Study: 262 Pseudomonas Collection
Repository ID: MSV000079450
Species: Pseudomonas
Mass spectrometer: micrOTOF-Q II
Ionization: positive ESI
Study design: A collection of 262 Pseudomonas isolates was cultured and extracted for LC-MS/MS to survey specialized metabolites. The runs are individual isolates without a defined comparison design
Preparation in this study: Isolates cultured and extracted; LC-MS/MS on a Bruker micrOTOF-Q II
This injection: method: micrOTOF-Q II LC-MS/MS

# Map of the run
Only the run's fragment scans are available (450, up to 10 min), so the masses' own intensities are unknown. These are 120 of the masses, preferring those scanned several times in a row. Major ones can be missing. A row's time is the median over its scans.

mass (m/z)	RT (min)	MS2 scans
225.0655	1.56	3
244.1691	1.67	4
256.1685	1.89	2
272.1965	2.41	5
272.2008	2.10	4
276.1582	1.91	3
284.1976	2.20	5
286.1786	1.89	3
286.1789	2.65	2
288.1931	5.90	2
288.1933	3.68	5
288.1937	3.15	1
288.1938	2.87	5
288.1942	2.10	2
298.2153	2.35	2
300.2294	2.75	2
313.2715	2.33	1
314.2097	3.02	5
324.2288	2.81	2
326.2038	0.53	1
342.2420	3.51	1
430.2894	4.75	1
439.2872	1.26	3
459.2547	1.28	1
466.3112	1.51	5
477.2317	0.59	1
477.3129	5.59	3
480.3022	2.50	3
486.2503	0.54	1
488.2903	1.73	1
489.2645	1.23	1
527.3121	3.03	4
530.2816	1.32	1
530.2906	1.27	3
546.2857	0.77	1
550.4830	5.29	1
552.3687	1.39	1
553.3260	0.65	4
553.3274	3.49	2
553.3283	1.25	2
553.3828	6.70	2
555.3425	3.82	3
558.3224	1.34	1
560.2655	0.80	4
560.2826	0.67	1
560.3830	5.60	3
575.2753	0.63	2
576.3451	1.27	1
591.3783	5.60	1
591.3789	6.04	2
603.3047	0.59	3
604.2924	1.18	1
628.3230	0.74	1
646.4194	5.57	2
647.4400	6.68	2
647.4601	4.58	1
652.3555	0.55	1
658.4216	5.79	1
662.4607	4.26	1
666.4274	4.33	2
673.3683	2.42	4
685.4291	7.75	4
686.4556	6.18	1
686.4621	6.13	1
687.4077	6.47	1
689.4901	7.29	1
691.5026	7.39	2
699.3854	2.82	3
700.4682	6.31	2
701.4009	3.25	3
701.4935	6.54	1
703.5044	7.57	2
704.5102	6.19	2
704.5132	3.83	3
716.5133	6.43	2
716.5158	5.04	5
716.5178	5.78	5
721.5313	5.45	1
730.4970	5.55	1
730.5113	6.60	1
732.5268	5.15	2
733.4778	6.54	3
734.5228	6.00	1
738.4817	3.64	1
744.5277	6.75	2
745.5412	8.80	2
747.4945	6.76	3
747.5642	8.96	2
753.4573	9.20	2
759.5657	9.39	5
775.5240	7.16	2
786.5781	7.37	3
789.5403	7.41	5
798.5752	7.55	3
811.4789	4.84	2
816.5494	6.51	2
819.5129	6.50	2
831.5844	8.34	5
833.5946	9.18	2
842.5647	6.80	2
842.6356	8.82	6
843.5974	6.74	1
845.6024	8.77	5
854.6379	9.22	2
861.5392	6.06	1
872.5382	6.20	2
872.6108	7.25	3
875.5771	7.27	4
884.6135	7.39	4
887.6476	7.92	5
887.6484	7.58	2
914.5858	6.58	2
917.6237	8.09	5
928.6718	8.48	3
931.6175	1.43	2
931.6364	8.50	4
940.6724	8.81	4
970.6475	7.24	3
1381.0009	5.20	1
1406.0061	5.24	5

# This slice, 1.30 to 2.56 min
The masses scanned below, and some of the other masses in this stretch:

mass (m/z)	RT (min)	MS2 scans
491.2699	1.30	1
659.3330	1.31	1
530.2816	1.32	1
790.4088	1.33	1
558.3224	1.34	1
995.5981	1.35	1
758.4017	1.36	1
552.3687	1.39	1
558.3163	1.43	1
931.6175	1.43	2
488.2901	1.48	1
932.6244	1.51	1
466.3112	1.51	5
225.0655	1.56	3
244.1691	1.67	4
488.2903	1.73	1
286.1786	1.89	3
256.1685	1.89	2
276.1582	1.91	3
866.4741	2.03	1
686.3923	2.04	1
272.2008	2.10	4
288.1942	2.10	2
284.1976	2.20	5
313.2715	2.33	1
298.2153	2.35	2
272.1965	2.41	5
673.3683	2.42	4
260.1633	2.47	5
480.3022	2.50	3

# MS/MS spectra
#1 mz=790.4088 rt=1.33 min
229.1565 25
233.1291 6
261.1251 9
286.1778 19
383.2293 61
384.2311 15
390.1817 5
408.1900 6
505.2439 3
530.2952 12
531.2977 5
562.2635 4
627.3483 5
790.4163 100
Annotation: [M+H]+ of C41H55N7O9; probably CCC(C)C(NC(=O)C1CCCN1C(=O)CNC(=O)C1CCCN1C(=O)C(Cc1ccccc1)NC(=O)C1CCCN1C(=O)C(N)Cc1ccc(O)cc1)C(=O)O or a near isomer. Confidence 0.71.
Annotated peaks:
  790.4163 = C41H56N7O9+ precursor
  233.1291 = C13H17N2O2+

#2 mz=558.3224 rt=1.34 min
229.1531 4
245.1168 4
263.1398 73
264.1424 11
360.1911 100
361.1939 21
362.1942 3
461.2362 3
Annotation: [M+H]+ of C29H43N5O6; probably CC(C)C(N)C(=O)NC(C(=O)N1CCCC1C(=O)N1CCCC1C(=O)NC(Cc1ccccc1)C(=O)O)C(C)C or a near isomer. Confidence 0.77. Likely class: Polypeptides.
Annotated peaks:
  263.1398 = C14H19N2O3+

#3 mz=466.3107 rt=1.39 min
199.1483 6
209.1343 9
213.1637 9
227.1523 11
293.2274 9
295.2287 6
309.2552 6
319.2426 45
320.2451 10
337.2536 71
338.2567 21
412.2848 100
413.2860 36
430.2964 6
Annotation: Tentatively glycocholic acid, CC(CCC(=O)NCC(=O)O)C1CCC2C3C(O)CC4CC(O)CCC4(C)C3CC(O)C12C (C26H43NO6, [M+H]+). Confidence 0.55. Likely class: Steroids and steroid derivatives.
Structure candidates for C26H43NO6 [M+H]+, most likely first:
  glycocholic acid, CC(CCC(=O)NCC(=O)O)C1CCC2C3C(O)CC4CC(O)CCC4(C)C3CC(O)C12C (55%)
  CC(CCC(=O)NCC(=O)O)C1CCC2C3(O)CCC4CC(O)CCC4(C)C3CC(O)C12C (13%)
  CC(CCC(=O)NCC(=O)O)C1CCC2C3CC(O)C4CC(O)CCC4(C)C3CC(O)C12C (3%)
  none of these (29%)
Annotated peaks:
  430.2964 = C26H40NO4+ (loss of 2 H2O)
  412.2848 = C26H38NO3+ (loss of 3 H2O)
  337.2536 = C24H33O+
  319.2426 = C24H31+
  309.2552 = C23H33+
  295.2287 = C18H31O3+ (loss of C8H13NO3)
  213.1637 = C16H21+
  209.1343 = C16H17+
  199.1483 = C15H19+

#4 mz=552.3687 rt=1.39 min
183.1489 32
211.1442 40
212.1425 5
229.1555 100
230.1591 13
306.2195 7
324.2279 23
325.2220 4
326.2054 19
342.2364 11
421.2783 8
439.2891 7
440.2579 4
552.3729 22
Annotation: Likely formula C28H49N5O6 ([M+H]+, ion C28H50N5O6+). Confidence 0.95.
Structure candidates for C28H49N5O6 [M+H]+, most likely first:
  CC(C)CC(N)C(=O)N1CCCC1C(=O)NC(CC(C)C)C(=O)N1CCCC1C(=O)NC(CC(C)C)C(=O)O (33%)
  CCC(C)C(N)C(=O)N1CCCC1C(=O)NC(C(=O)N1CCCC1C(=O)NC(C(=O)O)C(C)CC)C(C)CC (in silico) (10%)
  none of these (57%)
Annotated peaks:
  552.3729 = C28H50N5O6+ precursor
  439.2891 = C22H39N4O5+ (loss of C6H11NO)
  421.2783 = C22H37N4O4+ (loss of C6H13NO2)
  306.2195 = C17H28N3O2+
  229.1555 = C11H21N2O3+
  212.1425 = C15H18N+
  211.1442 = C11H19N2O2+
  183.1489 = C10H19N2O+

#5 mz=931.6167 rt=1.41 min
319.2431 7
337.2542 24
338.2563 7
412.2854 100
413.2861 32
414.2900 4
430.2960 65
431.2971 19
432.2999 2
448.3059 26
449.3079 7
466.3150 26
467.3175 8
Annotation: Ion formula C52H87N2O12+; adduct and structure open. Confidence 1.00. Likely class: Steroids and steroid derivatives.
Annotated peaks:
  448.3059 = C26H42NO5+
  430.2960 = C26H40NO4+
  412.2854 = C26H38NO3+
  337.2542 = C24H33O+
  319.2431 = C24H31+

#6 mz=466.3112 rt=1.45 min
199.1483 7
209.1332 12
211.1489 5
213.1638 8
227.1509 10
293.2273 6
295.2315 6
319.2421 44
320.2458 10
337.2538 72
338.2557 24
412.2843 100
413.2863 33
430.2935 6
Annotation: Tentatively glycocholic acid, CC(CCC(=O)NCC(=O)O)C1CCC2C3C(O)CC4CC(O)CCC4(C)C3CC(O)C12C (C26H43NO6, [M+H]+). Confidence 0.55. Likely class: Steroids and steroid derivatives.
Structure candidates for C26H43NO6 [M+H]+, most likely first:
  glycocholic acid, CC(CCC(=O)NCC(=O)O)C1CCC2C3C(O)CC4CC(O)CCC4(C)C3CC(O)C12C (55%)
  CC(CCC(=O)NCC(=O)O)C1CCC2C3(O)CCC4CC(O)CCC4(C)C3CC(O)C12C (13%)
  CC(CCC(=O)NCC(=O)O)C1CCC2C3CC(O)C4CC(O)CCC4(C)C3CC(O)C12C (3%)
  none of these (29%)
Annotated peaks:
  430.2935 = C26H40NO4+ (loss of 2 H2O)
  412.2843 = C26H38NO3+ (loss of 3 H2O)
  337.2538 = C24H33O+
  319.2421 = C24H31+
  213.1638 = C16H21+
  211.1489 = C16H19+
  209.1332 = C16H17+
  199.1483 = C15H19+

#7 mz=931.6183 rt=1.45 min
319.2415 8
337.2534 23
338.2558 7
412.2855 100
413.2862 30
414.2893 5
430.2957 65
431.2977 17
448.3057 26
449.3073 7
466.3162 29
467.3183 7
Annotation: Tentatively glycocholic acid, CC(CCC(=O)NCC(=O)O)C1CCC2C3C(O)CC4CC(O)CCC4(C)C3CC(O)C12C or a related isomer (C26H43NO6, [2M+H]+). Another ion of the same compound would help confirm this. Confidence 0.64.
Annotated peaks:
  466.3162 = C26H44NO6+
  448.3057 = C26H42NO5+
  430.2957 = C26H40NO4+
  412.2855 = C26H38NO3+
  337.2534 = C24H33O+

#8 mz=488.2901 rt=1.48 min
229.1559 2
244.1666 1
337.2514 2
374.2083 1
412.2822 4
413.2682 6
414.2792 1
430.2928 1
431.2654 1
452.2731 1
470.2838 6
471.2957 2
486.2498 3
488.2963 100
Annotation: Elutes with scan 3, and together they fit one molecule, C26H43NO6, as [M+H]+ there and [M+Na]+ here. Tentatively glycocholic acid, CC(CCC(=O)NCC(=O)O)C1CCC2C3C(O)CC4CC(O)CCC4(C)C3CC(O)C12C (C26H43NO6, [M+Na]+). Confidence 0.55. Likely class: Steroids and steroid derivatives.
Structure candidates for C26H43NO6 [M+Na]+, most likely first:
  glycocholic acid, CC(CCC(=O)NCC(=O)O)C1CCC2C3C(O)CC4CC(O)CCC4(C)C3CC(O)C12C (55%)
  CC(CCC(=O)NCC(=O)O)C1CCC2C3CC(O)C4CC(O)CCC4(C)C3CC(O)C12C (4%)
  none of these (41%)
Annotated peaks:
  488.2963 = C26H43NNaO6+ precursor
  470.2838 = C26H41NNaO5+ (loss of H2O)
  244.1666 = C14H23NNaO+

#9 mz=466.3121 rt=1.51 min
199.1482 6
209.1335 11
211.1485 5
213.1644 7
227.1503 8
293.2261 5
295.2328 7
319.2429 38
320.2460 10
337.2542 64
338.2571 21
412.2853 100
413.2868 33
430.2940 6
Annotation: Tentatively glycocholic acid, CC(CCC(=O)NCC(=O)O)C1CCC2C3C(O)CC4CC(O)CCC4(C)C3CC(O)C12C (C26H43NO6, [M+H]+). Confidence 0.55. Likely class: Steroids and steroid derivatives.
Structure candidates for C26H43NO6 [M+H]+, most likely first:
  glycocholic acid, CC(CCC(=O)NCC(=O)O)C1CCC2C3C(O)CC4CC(O)CCC4(C)C3CC(O)C12C (55%)
  CC(CCC(=O)NCC(=O)O)C1CCC2C3(O)CCC4CC(O)CCC4(C)C3CC(O)C12C (13%)
  CC(CCC(=O)NCC(=O)O)C1CCC2C3CC(O)C4CC(O)CCC4(C)C3CC(O)C12C (3%)
  none of these (29%)
Annotated peaks:
  430.2940 = C26H40NO4+ (loss of 2 H2O)
  412.2853 = C26H38NO3+ (loss of 3 H2O)
  337.2542 = C24H33O+
  319.2429 = C24H31+
  213.1644 = C16H21+
  211.1485 = C16H19+
  209.1335 = C16H17+
  199.1482 = C15H19+

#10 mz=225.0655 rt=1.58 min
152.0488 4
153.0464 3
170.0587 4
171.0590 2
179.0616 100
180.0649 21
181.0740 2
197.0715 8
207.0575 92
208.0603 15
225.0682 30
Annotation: C13H8N2O2, seen as [M+H]+; assigned to phenazine-1-carboxylic acid, O=C(O)c1cccc2nc3ccccc3nc12. Confidence 0.96. Likely class: Diazanaphthalenes.
Structure candidates for C13H8N2O2 [M+H]+, most likely first:
  phenazine-1-carboxylic acid, O=C(O)c1cccc2nc3ccccc3nc12 (96%)
  none of these (4%)
Annotated peaks:
  225.0682 = C13H9N2O2+ precursor
  207.0575 = C13H7N2O+ (loss of H2O)
  197.0715 = C12H9N2O+ (loss of CO)
  179.0616 = C12H7N2+ (loss of CH2O2)

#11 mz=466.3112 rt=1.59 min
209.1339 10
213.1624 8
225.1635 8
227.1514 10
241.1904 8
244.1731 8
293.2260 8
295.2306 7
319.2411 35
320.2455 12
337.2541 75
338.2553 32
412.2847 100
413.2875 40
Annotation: Tentatively glycocholic acid, CC(CCC(=O)NCC(=O)O)C1CCC2C3C(O)CC4CC(O)CCC4(C)C3CC(O)C12C (C26H43NO6, [M+H]+). Confidence 0.54. Likely class: Steroids and steroid derivatives.
Structure candidates for C26H43NO6 [M+H]+, most likely first:
  glycocholic acid, CC(CCC(=O)NCC(=O)O)C1CCC2C3C(O)CC4CC(O)CCC4(C)C3CC(O)C12C (54%)
  CC(CCC(=O)NCC(=O)O)C1CCC2C3(O)CCC4CC(O)CCC4(C)C3CC(O)C12C (13%)
  CC(CCC(=O)NCC(=O)O)C1CCC2C3CC(O)C4CC(O)CCC4(C)C3CC(O)C12C (3%)
  none of these (30%)
Annotated peaks:
  412.2847 = C26H38NO3+ (loss of 3 H2O)
  337.2541 = C24H33O+
  319.2411 = C24H31+
  225.1635 = C17H21+
  213.1624 = C16H21+
  209.1339 = C16H17+

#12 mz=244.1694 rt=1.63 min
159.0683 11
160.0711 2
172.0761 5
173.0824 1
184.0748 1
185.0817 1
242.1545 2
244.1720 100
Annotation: C16H21NO, seen as [M+H]+; assigned to HHQ, CCCCCCCc1cc(=O)c2ccccc2[nH]1. Confidence 0.97. Likely class: Quinolines and derivatives.
Structure candidates for C16H21NO [M+H]+, most likely first:
  HHQ, CCCCCCCc1cc(=O)c2ccccc2[nH]1 (97%)
  none of these (3%)
Annotated peaks:
  244.1720 = C16H22NO+ precursor
  172.0761 = C11H10NO+ (*CCc1cc(=O)c2ccccc2[nH]1)

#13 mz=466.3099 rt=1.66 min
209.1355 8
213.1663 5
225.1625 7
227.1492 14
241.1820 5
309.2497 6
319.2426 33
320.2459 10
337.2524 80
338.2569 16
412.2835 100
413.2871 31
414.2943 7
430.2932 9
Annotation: Tentatively glycocholic acid, CC(CCC(=O)NCC(=O)O)C1CCC2C3C(O)CC4CC(O)CCC4(C)C3CC(O)C12C (C26H43NO6, [M+H]+). Confidence 0.55. Likely class: Steroids and steroid derivatives.
Structure candidates for C26H43NO6 [M+H]+, most likely first:
  glycocholic acid, CC(CCC(=O)NCC(=O)O)C1CCC2C3C(O)CC4CC(O)CCC4(C)C3CC(O)C12C (55%)
  CC(CCC(=O)NCC(=O)O)C1CCC2C3(O)CCC4CC(O)CCC4(C)C3CC(O)C12C (13%)
  CC(CCC(=O)NCC(=O)O)C1CCC2C3CC(O)C4CC(O)CCC4(C)C3CC(O)C12C (3%)
  none of these (29%)
Annotated peaks:
  430.2932 = C26H40NO4+ (loss of 2 H2O)
  412.2835 = C26H38NO3+ (loss of 3 H2O)
  337.2524 = C24H33O+
  319.2426 = C24H31+
  225.1625 = C17H21+
  213.1663 = C16H21+

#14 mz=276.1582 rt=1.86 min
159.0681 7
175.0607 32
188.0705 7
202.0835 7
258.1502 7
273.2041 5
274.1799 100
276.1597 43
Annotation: Ion formula C16H22NO3+; adduct and structure open. This scan alone may not settle the call.

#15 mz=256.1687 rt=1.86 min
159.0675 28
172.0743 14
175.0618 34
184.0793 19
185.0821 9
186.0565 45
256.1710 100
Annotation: Probably not a sample metabolite as such: calcium adduct ion, CaC13H28O2+. Confidence 0.89.

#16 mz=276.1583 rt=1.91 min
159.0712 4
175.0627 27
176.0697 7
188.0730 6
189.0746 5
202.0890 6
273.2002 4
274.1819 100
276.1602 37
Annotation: Ion formula C16H22NO3+; adduct and structure open. This scan alone may not settle the call. Much of the strong signal is not assigned to this ion.

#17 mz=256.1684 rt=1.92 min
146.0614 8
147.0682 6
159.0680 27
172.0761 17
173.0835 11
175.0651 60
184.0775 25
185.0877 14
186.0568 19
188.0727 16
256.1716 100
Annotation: Ion formula C17H22NO+; adduct and structure open. May be an in-source fragment.

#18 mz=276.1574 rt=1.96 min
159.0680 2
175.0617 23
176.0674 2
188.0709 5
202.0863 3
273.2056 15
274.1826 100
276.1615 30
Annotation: Likely formula C16H21NO3 ([M+H]+, ion C16H22NO3+). Much of the strong signal is not assigned to this ion.

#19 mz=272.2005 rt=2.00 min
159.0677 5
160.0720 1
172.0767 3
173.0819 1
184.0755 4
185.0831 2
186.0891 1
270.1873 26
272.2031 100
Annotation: Tentatively 2-Nonylquinolin-4(1h)-One, CCCCCCCCCc1cc(=O)c2ccccc2[nH]1 (C18H25NO, [M+H]+).

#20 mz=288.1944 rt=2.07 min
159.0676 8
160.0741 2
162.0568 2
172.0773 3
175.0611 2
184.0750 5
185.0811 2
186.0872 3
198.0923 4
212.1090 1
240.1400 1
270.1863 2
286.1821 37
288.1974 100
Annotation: Ion formula C18H26NO2+; adduct and structure open.

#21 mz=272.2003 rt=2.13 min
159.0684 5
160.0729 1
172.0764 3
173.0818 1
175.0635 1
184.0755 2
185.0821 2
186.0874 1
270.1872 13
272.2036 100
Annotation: Tentatively 2-Nonylquinolin-4(1h)-One, CCCCCCCCCc1cc(=O)c2ccccc2[nH]1 (C18H25NO, [M+H]+).

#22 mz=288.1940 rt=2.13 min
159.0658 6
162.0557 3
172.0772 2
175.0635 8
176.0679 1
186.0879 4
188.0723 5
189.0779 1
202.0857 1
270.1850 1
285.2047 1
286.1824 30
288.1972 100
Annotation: Tentative composition C18H26NO2+.

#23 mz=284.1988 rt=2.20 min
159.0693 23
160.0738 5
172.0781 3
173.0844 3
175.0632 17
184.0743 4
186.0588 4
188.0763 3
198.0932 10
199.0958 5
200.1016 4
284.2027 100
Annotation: Likely formula C19H25NO ([M+H]+, ion C19H26NO+).

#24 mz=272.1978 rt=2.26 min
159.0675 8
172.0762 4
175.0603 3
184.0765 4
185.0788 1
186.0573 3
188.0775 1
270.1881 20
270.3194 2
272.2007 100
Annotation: Likely formula C18H25NO ([M+H]+, ion C18H26NO+).

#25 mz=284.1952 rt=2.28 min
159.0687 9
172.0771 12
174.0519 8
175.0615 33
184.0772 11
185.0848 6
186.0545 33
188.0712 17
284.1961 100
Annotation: Probably not a sample metabolite as such: calcium adduct ion, CaC13H30N3O+. Confidence 0.91.

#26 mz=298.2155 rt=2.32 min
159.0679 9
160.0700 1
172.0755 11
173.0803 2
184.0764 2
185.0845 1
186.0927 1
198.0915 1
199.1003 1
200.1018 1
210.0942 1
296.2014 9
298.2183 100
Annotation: Likely formula C20H27NO ([M+H]+, ion C20H28NO+). Confidence 0.75.
Annotated peaks:
  298.2183 = C20H28NO+ precursor
  198.0915 = C13H12NO+ (loss of C7H16)
  186.0927 = C12H12NO+ (loss of C8H16)
  184.0764 = C12H10NO+ (loss of C8H18)
  172.0755 = C11H10NO+ (loss of C9H18)

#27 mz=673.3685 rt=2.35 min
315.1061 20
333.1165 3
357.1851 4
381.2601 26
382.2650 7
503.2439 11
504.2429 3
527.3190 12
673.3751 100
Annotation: Tentatively Rha-Rha-C10-C10, CCCCCCCC(CC(=O)O)OC(=O)CC(CCCCCCC)OC1OC(C)C(O)C(O)C1OC1OC(C)C(O)C(O)C1O or a related isomer (C32H58O13, [M+Na]+). Confidence 0.52. Likely class: Fatty Acyls.
Structure candidates for C32H58O13 [M+Na]+, most likely first:
  Rha-Rha-C10-C10, CCCCCCCC(CC(=O)O)OC(=O)CC(CCCCCCC)OC1OC(C)C(O)C(O)C1OC1OC(C)C(O)C(O)C1O (39%)
  CCCCCCCC(CC(=O)O)OC(=O)CC(CCCCCCC)OC1OC(C)C(O)C(OC2OC(C)C(O)C(O)C2O)C1O (6%)
  CCCCCCCC(CC(=O)O)OC(=O)CC(CCCCCCC)OC1(OC2OC(C)C(O)C(O)C2O)COC(C)C(O)C1O (5%)
  CCCCCC(C)C(CC(=O)O)OC(=O)CC(OC1OC(C)C(O)C(O)C1OC1OC(C)C(O)C(O)C1O)C(C)CCCCC (4%)
  none of these (46%)
Annotated peaks:
  673.3751 = C32H58NaO13+ precursor
  527.3190 = C26H48NaO9+ (loss of C6H10O4)

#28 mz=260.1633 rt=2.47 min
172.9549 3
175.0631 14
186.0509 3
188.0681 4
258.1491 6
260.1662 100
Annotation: Likely formula C16H21NO2 ([M+H]+, ion C16H22NO2+).

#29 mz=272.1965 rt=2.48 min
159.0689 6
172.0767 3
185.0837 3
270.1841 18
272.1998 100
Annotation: Likely formula C18H25NO ([M+H]+, ion C18H26NO+).

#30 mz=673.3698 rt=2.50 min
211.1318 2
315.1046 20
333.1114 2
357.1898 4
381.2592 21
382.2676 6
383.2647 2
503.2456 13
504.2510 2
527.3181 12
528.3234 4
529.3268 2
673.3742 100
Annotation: Tentatively Rha-Rha-C10-C10, CCCCCCCC(CC(=O)O)OC(=O)CC(CCCCCCC)OC1OC(C)C(O)C(O)C1OC1OC(C)C(O)C(O)C1O or a related isomer (C32H58O13, [M+Na]+). This scan alone may not settle the call. Confidence 0.50.
Annotated peaks:
  673.3742 = C32H58NaO13+ precursor
  529.3268 = C24H49O12+ (loss of C8H9NaO)
  527.3181 = C26H48NaO9+ (loss of C6H10O4)

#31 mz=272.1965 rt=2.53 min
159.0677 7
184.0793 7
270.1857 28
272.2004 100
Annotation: Likely formula C18H25NO ([M+H]+, ion C18H26NO+).

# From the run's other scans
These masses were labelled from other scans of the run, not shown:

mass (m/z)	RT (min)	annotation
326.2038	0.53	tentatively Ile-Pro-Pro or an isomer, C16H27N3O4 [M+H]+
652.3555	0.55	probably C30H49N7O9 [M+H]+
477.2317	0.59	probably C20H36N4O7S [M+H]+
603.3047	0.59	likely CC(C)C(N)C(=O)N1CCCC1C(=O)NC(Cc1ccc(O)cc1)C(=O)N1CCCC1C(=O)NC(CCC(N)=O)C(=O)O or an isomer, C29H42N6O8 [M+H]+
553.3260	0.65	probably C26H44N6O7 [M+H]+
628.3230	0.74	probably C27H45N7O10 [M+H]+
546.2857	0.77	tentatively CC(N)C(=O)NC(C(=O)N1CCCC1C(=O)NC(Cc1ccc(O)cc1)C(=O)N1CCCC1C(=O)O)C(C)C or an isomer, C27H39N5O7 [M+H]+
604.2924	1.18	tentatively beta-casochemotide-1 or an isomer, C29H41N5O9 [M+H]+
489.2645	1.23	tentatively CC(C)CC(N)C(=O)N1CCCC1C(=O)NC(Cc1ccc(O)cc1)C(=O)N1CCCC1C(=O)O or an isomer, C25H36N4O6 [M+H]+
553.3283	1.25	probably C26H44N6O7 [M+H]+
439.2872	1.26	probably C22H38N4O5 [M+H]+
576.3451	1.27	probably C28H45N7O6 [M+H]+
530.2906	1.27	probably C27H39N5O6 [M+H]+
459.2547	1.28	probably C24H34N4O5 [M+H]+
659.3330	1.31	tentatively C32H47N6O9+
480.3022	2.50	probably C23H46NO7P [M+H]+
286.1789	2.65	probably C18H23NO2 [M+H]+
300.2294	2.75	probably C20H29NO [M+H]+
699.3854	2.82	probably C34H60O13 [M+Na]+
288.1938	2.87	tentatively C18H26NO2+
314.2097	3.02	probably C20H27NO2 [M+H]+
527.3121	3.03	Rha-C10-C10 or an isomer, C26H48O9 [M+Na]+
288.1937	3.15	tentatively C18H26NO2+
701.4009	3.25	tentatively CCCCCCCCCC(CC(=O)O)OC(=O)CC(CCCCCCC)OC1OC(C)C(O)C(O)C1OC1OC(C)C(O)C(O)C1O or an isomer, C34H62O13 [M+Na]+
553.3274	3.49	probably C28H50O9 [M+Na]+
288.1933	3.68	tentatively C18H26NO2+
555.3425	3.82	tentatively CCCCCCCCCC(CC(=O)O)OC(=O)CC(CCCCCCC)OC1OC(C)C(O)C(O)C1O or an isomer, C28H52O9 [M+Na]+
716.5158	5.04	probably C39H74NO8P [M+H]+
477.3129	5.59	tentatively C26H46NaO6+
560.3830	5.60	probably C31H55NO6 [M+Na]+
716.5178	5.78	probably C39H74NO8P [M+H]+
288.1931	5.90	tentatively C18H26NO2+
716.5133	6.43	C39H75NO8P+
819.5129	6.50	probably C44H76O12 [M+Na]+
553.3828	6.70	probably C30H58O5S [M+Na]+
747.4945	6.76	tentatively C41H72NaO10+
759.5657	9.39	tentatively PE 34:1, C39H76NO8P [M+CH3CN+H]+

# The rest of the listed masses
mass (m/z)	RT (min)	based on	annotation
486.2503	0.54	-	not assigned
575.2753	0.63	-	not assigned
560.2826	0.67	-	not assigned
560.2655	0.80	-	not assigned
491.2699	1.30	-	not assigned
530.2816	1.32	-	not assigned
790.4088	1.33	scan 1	likely CCC(C)C(NC(=O)C1CCCN1C(=O)CNC(=O)C1CCCN1C(=O)C(Cc1ccccc1)NC(=O)C1CCCN1C(=O)C(N)Cc1ccc(O)cc1)C(=O)O or an isomer, C41H55N7O9 [M+H]+
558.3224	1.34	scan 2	likely CC(C)C(N)C(=O)NC(C(=O)N1CCCC1C(=O)N1CCCC1C(=O)NC(Cc1ccccc1)C(=O)O)C(C)C or an isomer, C29H43N5O6 [M+H]+
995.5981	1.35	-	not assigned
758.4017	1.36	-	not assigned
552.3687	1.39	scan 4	probably C28H49N5O6 [M+H]+
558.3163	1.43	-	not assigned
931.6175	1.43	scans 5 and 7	tentatively glycocholic acid or an isomer, C26H43NO6 [2M+H]+
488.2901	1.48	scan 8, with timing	probably [M+Na]+ of the molecule that gives 466.3112 (tentatively glycocholic acid)
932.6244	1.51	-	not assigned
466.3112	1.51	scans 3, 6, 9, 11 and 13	tentatively glycocholic acid, C26H43NO6 [M+H]+
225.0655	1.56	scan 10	phenazine-1-carboxylic acid, C13H8N2O2 [M+H]+
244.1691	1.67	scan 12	HHQ, C16H21NO [M+H]+
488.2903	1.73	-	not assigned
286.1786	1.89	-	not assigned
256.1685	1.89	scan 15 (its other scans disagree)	probably a calcium adduct ion
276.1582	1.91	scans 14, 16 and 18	probably C16H21NO3 [M+H]+ (the spectrum may be mixed)
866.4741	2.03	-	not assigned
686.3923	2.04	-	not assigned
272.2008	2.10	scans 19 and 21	tentatively 2-Nonylquinolin-4(1h)-One, C18H25NO [M+H]+
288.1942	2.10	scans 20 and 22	probably C18H26NO2+
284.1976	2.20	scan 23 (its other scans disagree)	probably C19H25NO [M+H]+
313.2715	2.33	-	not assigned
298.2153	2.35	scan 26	probably C20H27NO [M+H]+
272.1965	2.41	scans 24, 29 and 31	probably C18H25NO [M+H]+
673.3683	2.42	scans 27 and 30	tentatively Rha-Rha-C10-C10 or an isomer, C32H58O13 [M+Na]+
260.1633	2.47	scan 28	probably C16H21NO2 [M+H]+
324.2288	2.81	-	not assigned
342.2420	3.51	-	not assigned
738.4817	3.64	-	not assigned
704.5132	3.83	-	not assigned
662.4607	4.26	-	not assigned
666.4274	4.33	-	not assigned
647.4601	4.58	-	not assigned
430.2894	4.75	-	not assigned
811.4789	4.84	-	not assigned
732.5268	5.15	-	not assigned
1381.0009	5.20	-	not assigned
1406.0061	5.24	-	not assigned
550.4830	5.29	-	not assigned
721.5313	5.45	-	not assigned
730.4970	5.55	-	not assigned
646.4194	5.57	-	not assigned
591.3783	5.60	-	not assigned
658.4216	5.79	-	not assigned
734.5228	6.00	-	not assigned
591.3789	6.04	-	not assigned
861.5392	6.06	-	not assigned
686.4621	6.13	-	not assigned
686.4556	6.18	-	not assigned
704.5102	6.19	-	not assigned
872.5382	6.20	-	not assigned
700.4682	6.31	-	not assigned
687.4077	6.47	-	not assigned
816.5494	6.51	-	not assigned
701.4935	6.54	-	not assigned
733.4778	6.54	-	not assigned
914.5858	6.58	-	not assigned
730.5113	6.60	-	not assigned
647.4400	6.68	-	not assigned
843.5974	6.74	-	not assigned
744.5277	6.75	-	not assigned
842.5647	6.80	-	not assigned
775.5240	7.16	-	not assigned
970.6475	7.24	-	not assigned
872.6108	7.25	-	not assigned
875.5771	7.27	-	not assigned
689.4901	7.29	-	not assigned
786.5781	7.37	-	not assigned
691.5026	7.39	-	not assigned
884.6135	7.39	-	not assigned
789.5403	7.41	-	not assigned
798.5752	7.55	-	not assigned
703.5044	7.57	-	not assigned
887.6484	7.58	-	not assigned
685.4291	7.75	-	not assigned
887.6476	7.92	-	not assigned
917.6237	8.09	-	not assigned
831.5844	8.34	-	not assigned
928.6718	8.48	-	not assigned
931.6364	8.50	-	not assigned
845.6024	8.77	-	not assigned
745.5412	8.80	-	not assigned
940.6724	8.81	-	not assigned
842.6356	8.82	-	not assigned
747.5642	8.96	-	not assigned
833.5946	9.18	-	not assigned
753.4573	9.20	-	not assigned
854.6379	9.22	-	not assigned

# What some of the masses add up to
- At 1.51 min, 2 masses probably come from one molecule, tentatively glycocholic acid (C26H43NO6): 466.3112 [M+H]+ and 488.2901 [M+Na]+.